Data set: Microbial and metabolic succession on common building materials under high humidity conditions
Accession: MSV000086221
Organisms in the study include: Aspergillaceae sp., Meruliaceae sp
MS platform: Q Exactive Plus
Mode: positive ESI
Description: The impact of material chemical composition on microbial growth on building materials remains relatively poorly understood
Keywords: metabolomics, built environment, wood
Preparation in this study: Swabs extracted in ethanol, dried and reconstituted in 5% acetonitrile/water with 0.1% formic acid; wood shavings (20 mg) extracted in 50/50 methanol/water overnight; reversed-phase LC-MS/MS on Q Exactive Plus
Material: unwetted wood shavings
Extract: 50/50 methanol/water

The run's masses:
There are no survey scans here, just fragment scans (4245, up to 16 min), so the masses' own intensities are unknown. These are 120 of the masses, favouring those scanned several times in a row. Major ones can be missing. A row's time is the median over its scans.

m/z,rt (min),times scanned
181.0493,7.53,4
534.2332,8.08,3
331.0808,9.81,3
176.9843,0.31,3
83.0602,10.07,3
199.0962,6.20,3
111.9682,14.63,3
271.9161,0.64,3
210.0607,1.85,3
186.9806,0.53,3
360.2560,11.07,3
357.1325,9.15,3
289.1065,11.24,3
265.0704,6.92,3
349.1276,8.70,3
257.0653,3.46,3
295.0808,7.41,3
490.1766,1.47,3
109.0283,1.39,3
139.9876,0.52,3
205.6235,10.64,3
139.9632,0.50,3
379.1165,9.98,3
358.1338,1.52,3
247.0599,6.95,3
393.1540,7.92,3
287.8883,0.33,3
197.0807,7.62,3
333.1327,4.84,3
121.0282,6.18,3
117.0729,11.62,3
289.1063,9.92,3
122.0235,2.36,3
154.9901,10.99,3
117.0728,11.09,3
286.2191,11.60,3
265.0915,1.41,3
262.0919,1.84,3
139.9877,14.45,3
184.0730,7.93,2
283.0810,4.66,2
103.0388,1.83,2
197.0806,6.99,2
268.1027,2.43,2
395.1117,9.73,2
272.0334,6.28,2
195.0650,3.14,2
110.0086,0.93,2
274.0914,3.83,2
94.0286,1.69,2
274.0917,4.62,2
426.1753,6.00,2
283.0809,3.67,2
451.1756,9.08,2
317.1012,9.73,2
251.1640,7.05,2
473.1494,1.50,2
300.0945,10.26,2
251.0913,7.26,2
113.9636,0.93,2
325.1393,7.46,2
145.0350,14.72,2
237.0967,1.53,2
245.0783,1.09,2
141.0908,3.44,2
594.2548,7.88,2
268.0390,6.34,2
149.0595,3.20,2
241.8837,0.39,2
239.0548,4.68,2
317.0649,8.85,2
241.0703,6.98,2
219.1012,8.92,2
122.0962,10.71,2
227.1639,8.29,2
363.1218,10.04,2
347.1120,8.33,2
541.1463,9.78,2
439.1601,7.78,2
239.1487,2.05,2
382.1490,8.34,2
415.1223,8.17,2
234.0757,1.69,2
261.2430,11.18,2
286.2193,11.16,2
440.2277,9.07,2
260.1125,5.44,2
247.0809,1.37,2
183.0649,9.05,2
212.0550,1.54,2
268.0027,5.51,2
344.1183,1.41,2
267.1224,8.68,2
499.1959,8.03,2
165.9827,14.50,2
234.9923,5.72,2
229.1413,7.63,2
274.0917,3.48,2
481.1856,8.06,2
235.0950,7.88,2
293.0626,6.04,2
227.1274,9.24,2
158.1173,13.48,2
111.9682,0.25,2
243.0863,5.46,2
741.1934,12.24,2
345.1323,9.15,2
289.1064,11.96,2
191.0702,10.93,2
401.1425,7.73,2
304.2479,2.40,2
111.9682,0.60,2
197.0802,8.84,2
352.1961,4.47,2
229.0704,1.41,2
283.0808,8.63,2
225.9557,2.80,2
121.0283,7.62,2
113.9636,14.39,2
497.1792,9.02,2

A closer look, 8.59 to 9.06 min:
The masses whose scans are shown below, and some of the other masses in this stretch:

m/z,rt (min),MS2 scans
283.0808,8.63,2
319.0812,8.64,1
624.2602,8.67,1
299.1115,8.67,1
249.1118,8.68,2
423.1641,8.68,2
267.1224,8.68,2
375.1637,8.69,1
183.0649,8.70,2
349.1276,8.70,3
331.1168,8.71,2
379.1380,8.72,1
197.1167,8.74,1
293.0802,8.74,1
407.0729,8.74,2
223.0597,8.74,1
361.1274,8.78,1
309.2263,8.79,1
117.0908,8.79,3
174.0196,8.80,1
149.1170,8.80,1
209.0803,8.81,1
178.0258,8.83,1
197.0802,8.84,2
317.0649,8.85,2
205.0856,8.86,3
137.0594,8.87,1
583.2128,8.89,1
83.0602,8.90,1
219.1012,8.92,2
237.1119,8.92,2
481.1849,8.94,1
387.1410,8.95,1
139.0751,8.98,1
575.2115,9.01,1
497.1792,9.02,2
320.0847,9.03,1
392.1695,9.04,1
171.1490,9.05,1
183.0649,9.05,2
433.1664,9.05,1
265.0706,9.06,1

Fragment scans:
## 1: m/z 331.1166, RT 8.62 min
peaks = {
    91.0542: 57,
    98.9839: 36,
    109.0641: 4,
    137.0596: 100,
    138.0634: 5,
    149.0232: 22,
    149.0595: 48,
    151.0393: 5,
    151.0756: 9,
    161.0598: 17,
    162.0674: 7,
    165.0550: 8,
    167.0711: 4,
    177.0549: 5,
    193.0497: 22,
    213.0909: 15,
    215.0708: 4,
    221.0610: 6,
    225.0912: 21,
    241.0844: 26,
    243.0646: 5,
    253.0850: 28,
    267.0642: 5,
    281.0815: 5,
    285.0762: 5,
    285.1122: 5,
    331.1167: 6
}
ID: The ion is C18H19O6+.
Fragment ions: m/z 91.0542 C7H7+; m/z 109.0641 C7H9O+; m/z 137.0596 C8H9O2+; m/z 149.0232 C8H5O3+; m/z 149.0595 C9H9O2+; m/z 151.0393 C8H7O3+; m/z 151.0756 C9H11O2+; m/z 161.0598 C10H9O2+; m/z 165.0550 C9H9O3+; m/z 167.0711 C9H11O3+; m/z 177.0549 C10H9O3+; m/z 193.0497 C10H9O4+; m/z 213.0909 C14H13O2+; m/z 215.0708 C13H11O3+; m/z 225.0912 C15H13O2+; m/z 241.0844 C15H13O3+; m/z 243.0646 C14H11O4+; m/z 253.0850 C16H13O3+; m/z 267.0642 C16H11O4+; m/z 281.0815 C17H13O4+; m/z 285.0762 C16H13O5+; m/z 285.1122 C17H17O4+; m/z 331.1167 C18H19O6+ (precursor)

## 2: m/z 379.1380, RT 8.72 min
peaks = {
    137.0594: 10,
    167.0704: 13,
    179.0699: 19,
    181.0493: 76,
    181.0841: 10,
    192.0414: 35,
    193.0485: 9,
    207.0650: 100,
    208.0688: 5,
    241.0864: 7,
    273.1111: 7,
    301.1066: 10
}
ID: Ion C19H23O8+, likely [M+H]+ of C19H22O8; structure open.
Fragment ions: m/z 137.0594 C8H9O2+; m/z 167.0704 C9H11O3+; m/z 179.0699 C10H11O3+; m/z 181.0493 C9H9O4+; m/z 192.0414 C10H8O4+•; m/z 193.0485 C10H9O4+; m/z 207.0650 C11H11O4+; m/z 241.0864 C15H13O3+; m/z 273.1111 C16H17O4+; m/z 301.1066 C17H17O5+
Ranked candidates for C19H22O8 [M+H]+: COc1cc(C(=O)C(CO)c2cc(OC)c(O)c(OC)c2)cc(OC)c1O, p=0.18; COc1cc(C(=O)C(CO)Oc2c(OC)cccc2OC)cc(OC)c1O, p=0.07; none of these, p=0.75

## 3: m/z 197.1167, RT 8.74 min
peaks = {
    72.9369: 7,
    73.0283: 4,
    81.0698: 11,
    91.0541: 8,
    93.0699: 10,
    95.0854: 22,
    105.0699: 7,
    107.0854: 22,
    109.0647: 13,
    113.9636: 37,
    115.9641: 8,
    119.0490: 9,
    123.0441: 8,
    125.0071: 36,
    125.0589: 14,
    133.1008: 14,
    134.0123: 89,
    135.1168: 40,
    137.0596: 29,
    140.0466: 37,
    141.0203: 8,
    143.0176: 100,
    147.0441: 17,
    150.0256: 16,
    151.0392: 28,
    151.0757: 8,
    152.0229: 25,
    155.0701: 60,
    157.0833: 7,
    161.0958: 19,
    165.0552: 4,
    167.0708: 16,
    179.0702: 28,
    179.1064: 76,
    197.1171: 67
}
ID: Ion C11H17O3+, likely [M+H]+ of C11H16O3; structure open.
Fragment ions: m/z 73.0283 C3H5O2+; m/z 81.0698 C6H9+; m/z 91.0541 C7H7+; m/z 93.0699 C7H9+; m/z 95.0854 C7H11+; m/z 105.0699 C8H9+; m/z 107.0854 C8H11+; m/z 109.0647 C7H9O+; m/z 119.0490 C8H7O+; m/z 123.0441 C7H7O2+; m/z 125.0589 C7H9O2+; m/z 133.1008 C10H13+; m/z 135.1168 C10H15+; m/z 137.0596 C8H9O2+; m/z 140.0466 C7H8O3+•; m/z 151.0757 C9H11O2+; m/z 155.0701 C8H11O3+; m/z 161.0958 C11H13O+; m/z 167.0708 C9H11O3+; m/z 179.1064 C11H15O2+; m/z 197.1171 C11H17O3+ (precursor)

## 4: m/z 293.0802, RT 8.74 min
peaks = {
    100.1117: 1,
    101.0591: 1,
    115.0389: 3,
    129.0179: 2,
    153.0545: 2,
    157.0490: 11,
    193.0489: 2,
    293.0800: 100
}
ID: Ion formula probably C16H14NaO4+. Another ion of the same compound would help confirm this.
Fragment ions: m/z 101.0591 C5H9O2+; m/z 115.0389 C5H7O3+; m/z 129.0179 C5H5O4+; m/z 153.0545 C8H9O3+; m/z 157.0490 C7H9O4+; m/z 193.0489 C10H9O4+; m/z 293.0800 C16H14NaO4+ (precursor)

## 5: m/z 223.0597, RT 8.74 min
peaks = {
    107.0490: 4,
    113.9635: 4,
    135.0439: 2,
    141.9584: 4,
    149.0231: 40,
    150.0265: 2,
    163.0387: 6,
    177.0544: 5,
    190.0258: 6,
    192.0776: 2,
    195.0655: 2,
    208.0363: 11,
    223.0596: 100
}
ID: The ion is C11H11O5+.
Fragment ions: m/z 107.0490 C7H7O+; m/z 135.0439 C8H7O2+; m/z 149.0231 C8H5O3+; m/z 163.0387 C9H7O3+; m/z 177.0544 C10H9O3+; m/z 190.0258 C10H6O4+•; m/z 195.0655 C10H11O4+; m/z 208.0363 C10H8O5+•; m/z 223.0596 C11H11O5+ (precursor)

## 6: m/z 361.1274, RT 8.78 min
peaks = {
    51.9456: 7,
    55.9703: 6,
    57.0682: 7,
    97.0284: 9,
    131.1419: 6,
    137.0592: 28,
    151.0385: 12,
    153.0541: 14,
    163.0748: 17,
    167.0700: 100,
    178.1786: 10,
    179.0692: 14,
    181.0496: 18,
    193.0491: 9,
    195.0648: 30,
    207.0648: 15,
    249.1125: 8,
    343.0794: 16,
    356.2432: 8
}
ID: Ion C19H21O7+, likely [M+H]+ of C19H20O7; structure open.
Fragment ions: m/z 97.0284 C5H5O2+; m/z 137.0592 C8H9O2+; m/z 151.0385 C8H7O3+; m/z 153.0541 C8H9O3+; m/z 163.0748 C10H11O2+; m/z 167.0700 C9H11O3+; m/z 179.0692 C10H11O3+; m/z 181.0496 C9H9O4+; m/z 193.0491 C10H9O4+; m/z 195.0648 C10H11O4+; m/z 207.0648 C11H11O4+; m/z 249.1125 C14H17O4+

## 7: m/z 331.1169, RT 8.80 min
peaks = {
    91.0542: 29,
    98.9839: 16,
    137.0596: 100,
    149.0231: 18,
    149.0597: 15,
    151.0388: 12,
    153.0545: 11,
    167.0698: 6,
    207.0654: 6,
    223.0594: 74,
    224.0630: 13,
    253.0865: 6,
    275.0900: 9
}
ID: Ion C18H19O6+, likely [M+H]+ of C18H18O6; structure open.
Fragment ions: m/z 91.0542 C7H7+; m/z 137.0596 C8H9O2+; m/z 149.0231 C8H5O3+; m/z 149.0597 C9H9O2+; m/z 151.0388 C8H7O3+; m/z 153.0545 C8H9O3+; m/z 167.0698 C9H11O3+; m/z 207.0654 C11H11O4+; m/z 223.0594 C11H11O5+; m/z 253.0865 C16H13O3+; m/z 275.0900 C15H15O5+

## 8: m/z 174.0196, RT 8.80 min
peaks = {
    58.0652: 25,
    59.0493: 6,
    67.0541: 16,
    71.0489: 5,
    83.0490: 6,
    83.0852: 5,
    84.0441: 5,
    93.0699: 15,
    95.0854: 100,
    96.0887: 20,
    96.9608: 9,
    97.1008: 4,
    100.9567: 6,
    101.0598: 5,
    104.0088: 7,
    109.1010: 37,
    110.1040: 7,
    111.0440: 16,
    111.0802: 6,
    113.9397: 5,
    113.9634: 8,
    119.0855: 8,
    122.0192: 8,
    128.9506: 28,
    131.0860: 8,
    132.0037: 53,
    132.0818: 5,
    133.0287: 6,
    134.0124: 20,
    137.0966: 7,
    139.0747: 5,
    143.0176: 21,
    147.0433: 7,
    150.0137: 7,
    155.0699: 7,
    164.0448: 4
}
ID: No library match. No confident formula.

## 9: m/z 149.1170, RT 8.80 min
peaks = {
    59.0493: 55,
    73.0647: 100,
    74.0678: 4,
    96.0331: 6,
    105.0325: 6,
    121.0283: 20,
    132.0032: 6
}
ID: Ion C7H17O3+, likely [M+H]+ of C7H16O3; structure open. Class: Organooxygen compounds.
Fragment ions: m/z 59.0493 C3H7O+; m/z 73.0647 C4H9O+
Ranked candidates for C7H16O3 [M+H]+: 1-(1-methoxypropan-2-yloxy)propan-2-ol, COCC(C)OCC(C)O, p=0.08; 2-(2-methoxypropoxy)propan-1-ol, COC(C)COC(C)CO, p=0.03; 1-(2-methoxypropoxy)propan-2-ol, COC(C)COCC(C)O, p=0.03; none of these, p=0.86

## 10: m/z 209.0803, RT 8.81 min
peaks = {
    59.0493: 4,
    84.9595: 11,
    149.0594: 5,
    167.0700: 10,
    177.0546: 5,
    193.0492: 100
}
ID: The ion is C11H13O4+.
Fragment ions: m/z 59.0493 C3H7O+; m/z 149.0594 C9H9O2+; m/z 167.0700 C9H11O3+; m/z 177.0546 C10H9O3+; m/z 193.0492 C10H9O4+

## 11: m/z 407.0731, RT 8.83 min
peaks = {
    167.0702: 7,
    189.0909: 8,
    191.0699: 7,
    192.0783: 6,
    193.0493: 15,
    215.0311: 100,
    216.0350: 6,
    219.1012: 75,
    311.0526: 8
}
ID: Ion formula probably C17H20KO9+.
Fragment ions: m/z 167.0702 C9H11O3+; m/z 189.0909 C12H13O2+; m/z 191.0699 C11H11O3+; m/z 193.0493 C10H9O4+; m/z 215.0311 C7H12KO5+; m/z 219.1012 C13H15O3+

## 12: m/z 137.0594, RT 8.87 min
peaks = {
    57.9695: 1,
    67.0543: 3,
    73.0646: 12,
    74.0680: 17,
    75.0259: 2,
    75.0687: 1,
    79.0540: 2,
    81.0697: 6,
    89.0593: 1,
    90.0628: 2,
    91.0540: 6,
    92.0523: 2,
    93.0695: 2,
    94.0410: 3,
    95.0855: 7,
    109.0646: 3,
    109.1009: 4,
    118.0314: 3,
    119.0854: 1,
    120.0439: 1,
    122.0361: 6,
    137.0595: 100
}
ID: The ion is C8H9O2+.

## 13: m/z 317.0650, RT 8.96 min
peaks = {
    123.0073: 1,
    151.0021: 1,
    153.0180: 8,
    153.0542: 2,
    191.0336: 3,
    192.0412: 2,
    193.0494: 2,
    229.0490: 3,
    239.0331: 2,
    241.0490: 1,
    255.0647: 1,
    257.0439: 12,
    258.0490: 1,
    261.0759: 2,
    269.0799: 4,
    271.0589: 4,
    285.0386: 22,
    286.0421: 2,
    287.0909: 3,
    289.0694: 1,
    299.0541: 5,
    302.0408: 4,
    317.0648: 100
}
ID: The ion is C16H13O7+. Class: Isoflavonoids.
Fragment ions: m/z 153.0180 C7H5O4+; m/z 153.0542 C8H9O3+; m/z 191.0336 C10H7O4+; m/z 193.0494 C10H9O4+; m/z 229.0490 C13H9O4+; m/z 241.0490 C14H9O4+; m/z 255.0647 C15H11O4+; m/z 257.0439 C14H9O5+; m/z 261.0759 C14H13O5+; m/z 271.0589 C15H11O5+; m/z 285.0386 C15H9O6+; m/z 289.0694 C15H13O6+; m/z 299.0541 C16H11O6+; m/z 302.0408 C15H10O7+•; m/z 317.0648 C16H13O7+ (precursor)

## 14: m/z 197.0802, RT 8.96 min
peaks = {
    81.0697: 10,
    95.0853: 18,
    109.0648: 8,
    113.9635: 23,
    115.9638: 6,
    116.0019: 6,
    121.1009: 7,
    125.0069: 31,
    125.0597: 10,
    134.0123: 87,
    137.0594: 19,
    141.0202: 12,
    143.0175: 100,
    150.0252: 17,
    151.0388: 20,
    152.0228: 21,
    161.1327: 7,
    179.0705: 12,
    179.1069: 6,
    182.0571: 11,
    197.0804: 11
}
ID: Ion C10H13O4+, likely [M+H]+ of C10H12O4; structure open. Much of the strong signal is not assigned to this ion.

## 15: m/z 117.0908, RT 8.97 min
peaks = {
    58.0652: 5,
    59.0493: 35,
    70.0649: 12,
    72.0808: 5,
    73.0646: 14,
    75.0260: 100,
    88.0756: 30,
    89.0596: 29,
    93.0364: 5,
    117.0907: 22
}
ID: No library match. No confident formula. Precursor loses C2H4 to 89.0596. Small ions: 89.0596 C4H9O2+, 88.0756 C4H10NO+, 70.0649 C4H8N+, 59.0493 C3H7O+, 58.0652 C3H8N+.

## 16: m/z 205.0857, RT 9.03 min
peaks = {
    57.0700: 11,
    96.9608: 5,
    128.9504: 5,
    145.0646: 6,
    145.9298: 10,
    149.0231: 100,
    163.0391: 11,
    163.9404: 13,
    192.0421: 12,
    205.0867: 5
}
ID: The ion is C12H13O3+.
Fragment ions: m/z 57.0700 C4H9+; m/z 145.0646 C10H9O+; m/z 149.0231 C8H5O3+; m/z 163.0391 C9H7O3+; m/z 205.0867 C12H13O3+ (precursor)

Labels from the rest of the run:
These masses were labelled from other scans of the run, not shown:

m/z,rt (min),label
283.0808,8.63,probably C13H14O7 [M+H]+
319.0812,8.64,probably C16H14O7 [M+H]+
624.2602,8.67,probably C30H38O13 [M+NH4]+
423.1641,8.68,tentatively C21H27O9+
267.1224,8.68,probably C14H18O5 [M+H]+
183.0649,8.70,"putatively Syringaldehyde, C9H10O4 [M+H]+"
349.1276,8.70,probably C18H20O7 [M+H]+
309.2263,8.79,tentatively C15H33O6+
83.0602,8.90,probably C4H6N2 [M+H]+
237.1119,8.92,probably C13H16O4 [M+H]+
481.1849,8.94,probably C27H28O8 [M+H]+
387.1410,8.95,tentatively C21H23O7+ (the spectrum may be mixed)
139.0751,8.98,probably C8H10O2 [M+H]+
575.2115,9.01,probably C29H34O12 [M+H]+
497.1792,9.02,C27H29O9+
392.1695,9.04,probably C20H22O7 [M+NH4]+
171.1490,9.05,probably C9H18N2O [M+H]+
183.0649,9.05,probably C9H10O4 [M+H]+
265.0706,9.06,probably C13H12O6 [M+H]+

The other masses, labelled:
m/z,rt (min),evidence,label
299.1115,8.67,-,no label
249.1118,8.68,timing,probably [M+H-H2O]+ of the molecule that gives 267.1224 (C14H18O5)
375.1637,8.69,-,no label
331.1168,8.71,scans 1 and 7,probably C18H18O6 [M+H]+
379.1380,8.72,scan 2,probably C19H22O8 [M+H]+
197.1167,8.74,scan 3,probably C11H16O3 [M+H]+
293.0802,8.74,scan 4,tentatively C16H14NaO4+
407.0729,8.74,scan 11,tentatively C17H20KO9+
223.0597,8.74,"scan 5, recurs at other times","C11H11O5+ (perhaps background, or a peak's tail)"
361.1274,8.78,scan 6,probably C19H20O7 [M+H]+
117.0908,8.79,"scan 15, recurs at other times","no label (perhaps background, or a peak's tail)"
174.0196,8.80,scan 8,no label
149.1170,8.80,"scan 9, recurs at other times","probably C7H16O3 [M+H]+ (perhaps background, or a peak's tail)"
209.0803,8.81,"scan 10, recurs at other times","C11H13O4+ (perhaps background, or a peak's tail)"
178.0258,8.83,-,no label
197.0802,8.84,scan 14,probably C10H12O4 [M+H]+ (the spectrum may be mixed)
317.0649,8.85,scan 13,C16H13O7+
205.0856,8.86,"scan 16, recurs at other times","C12H13O3+ (perhaps background, or a peak's tail)"
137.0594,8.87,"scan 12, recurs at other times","probably C8H9O2+ (perhaps background, or a peak's tail)"
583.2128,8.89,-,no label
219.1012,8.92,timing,probably [M+H-H2O]+ of the molecule that gives 237.1119 (C13H16O4)
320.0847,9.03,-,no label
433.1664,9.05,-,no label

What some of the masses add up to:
- At 8.68 min, 2 masses probably come from one molecule, C14H18O5: 267.1224 [M+H]+ and 249.1118 [M+H-H2O]+.
- At 8.92 min, 2 masses probably come from one molecule, C13H16O4: 237.1119 [M+H]+ and 219.1012 [M+H-H2O]+.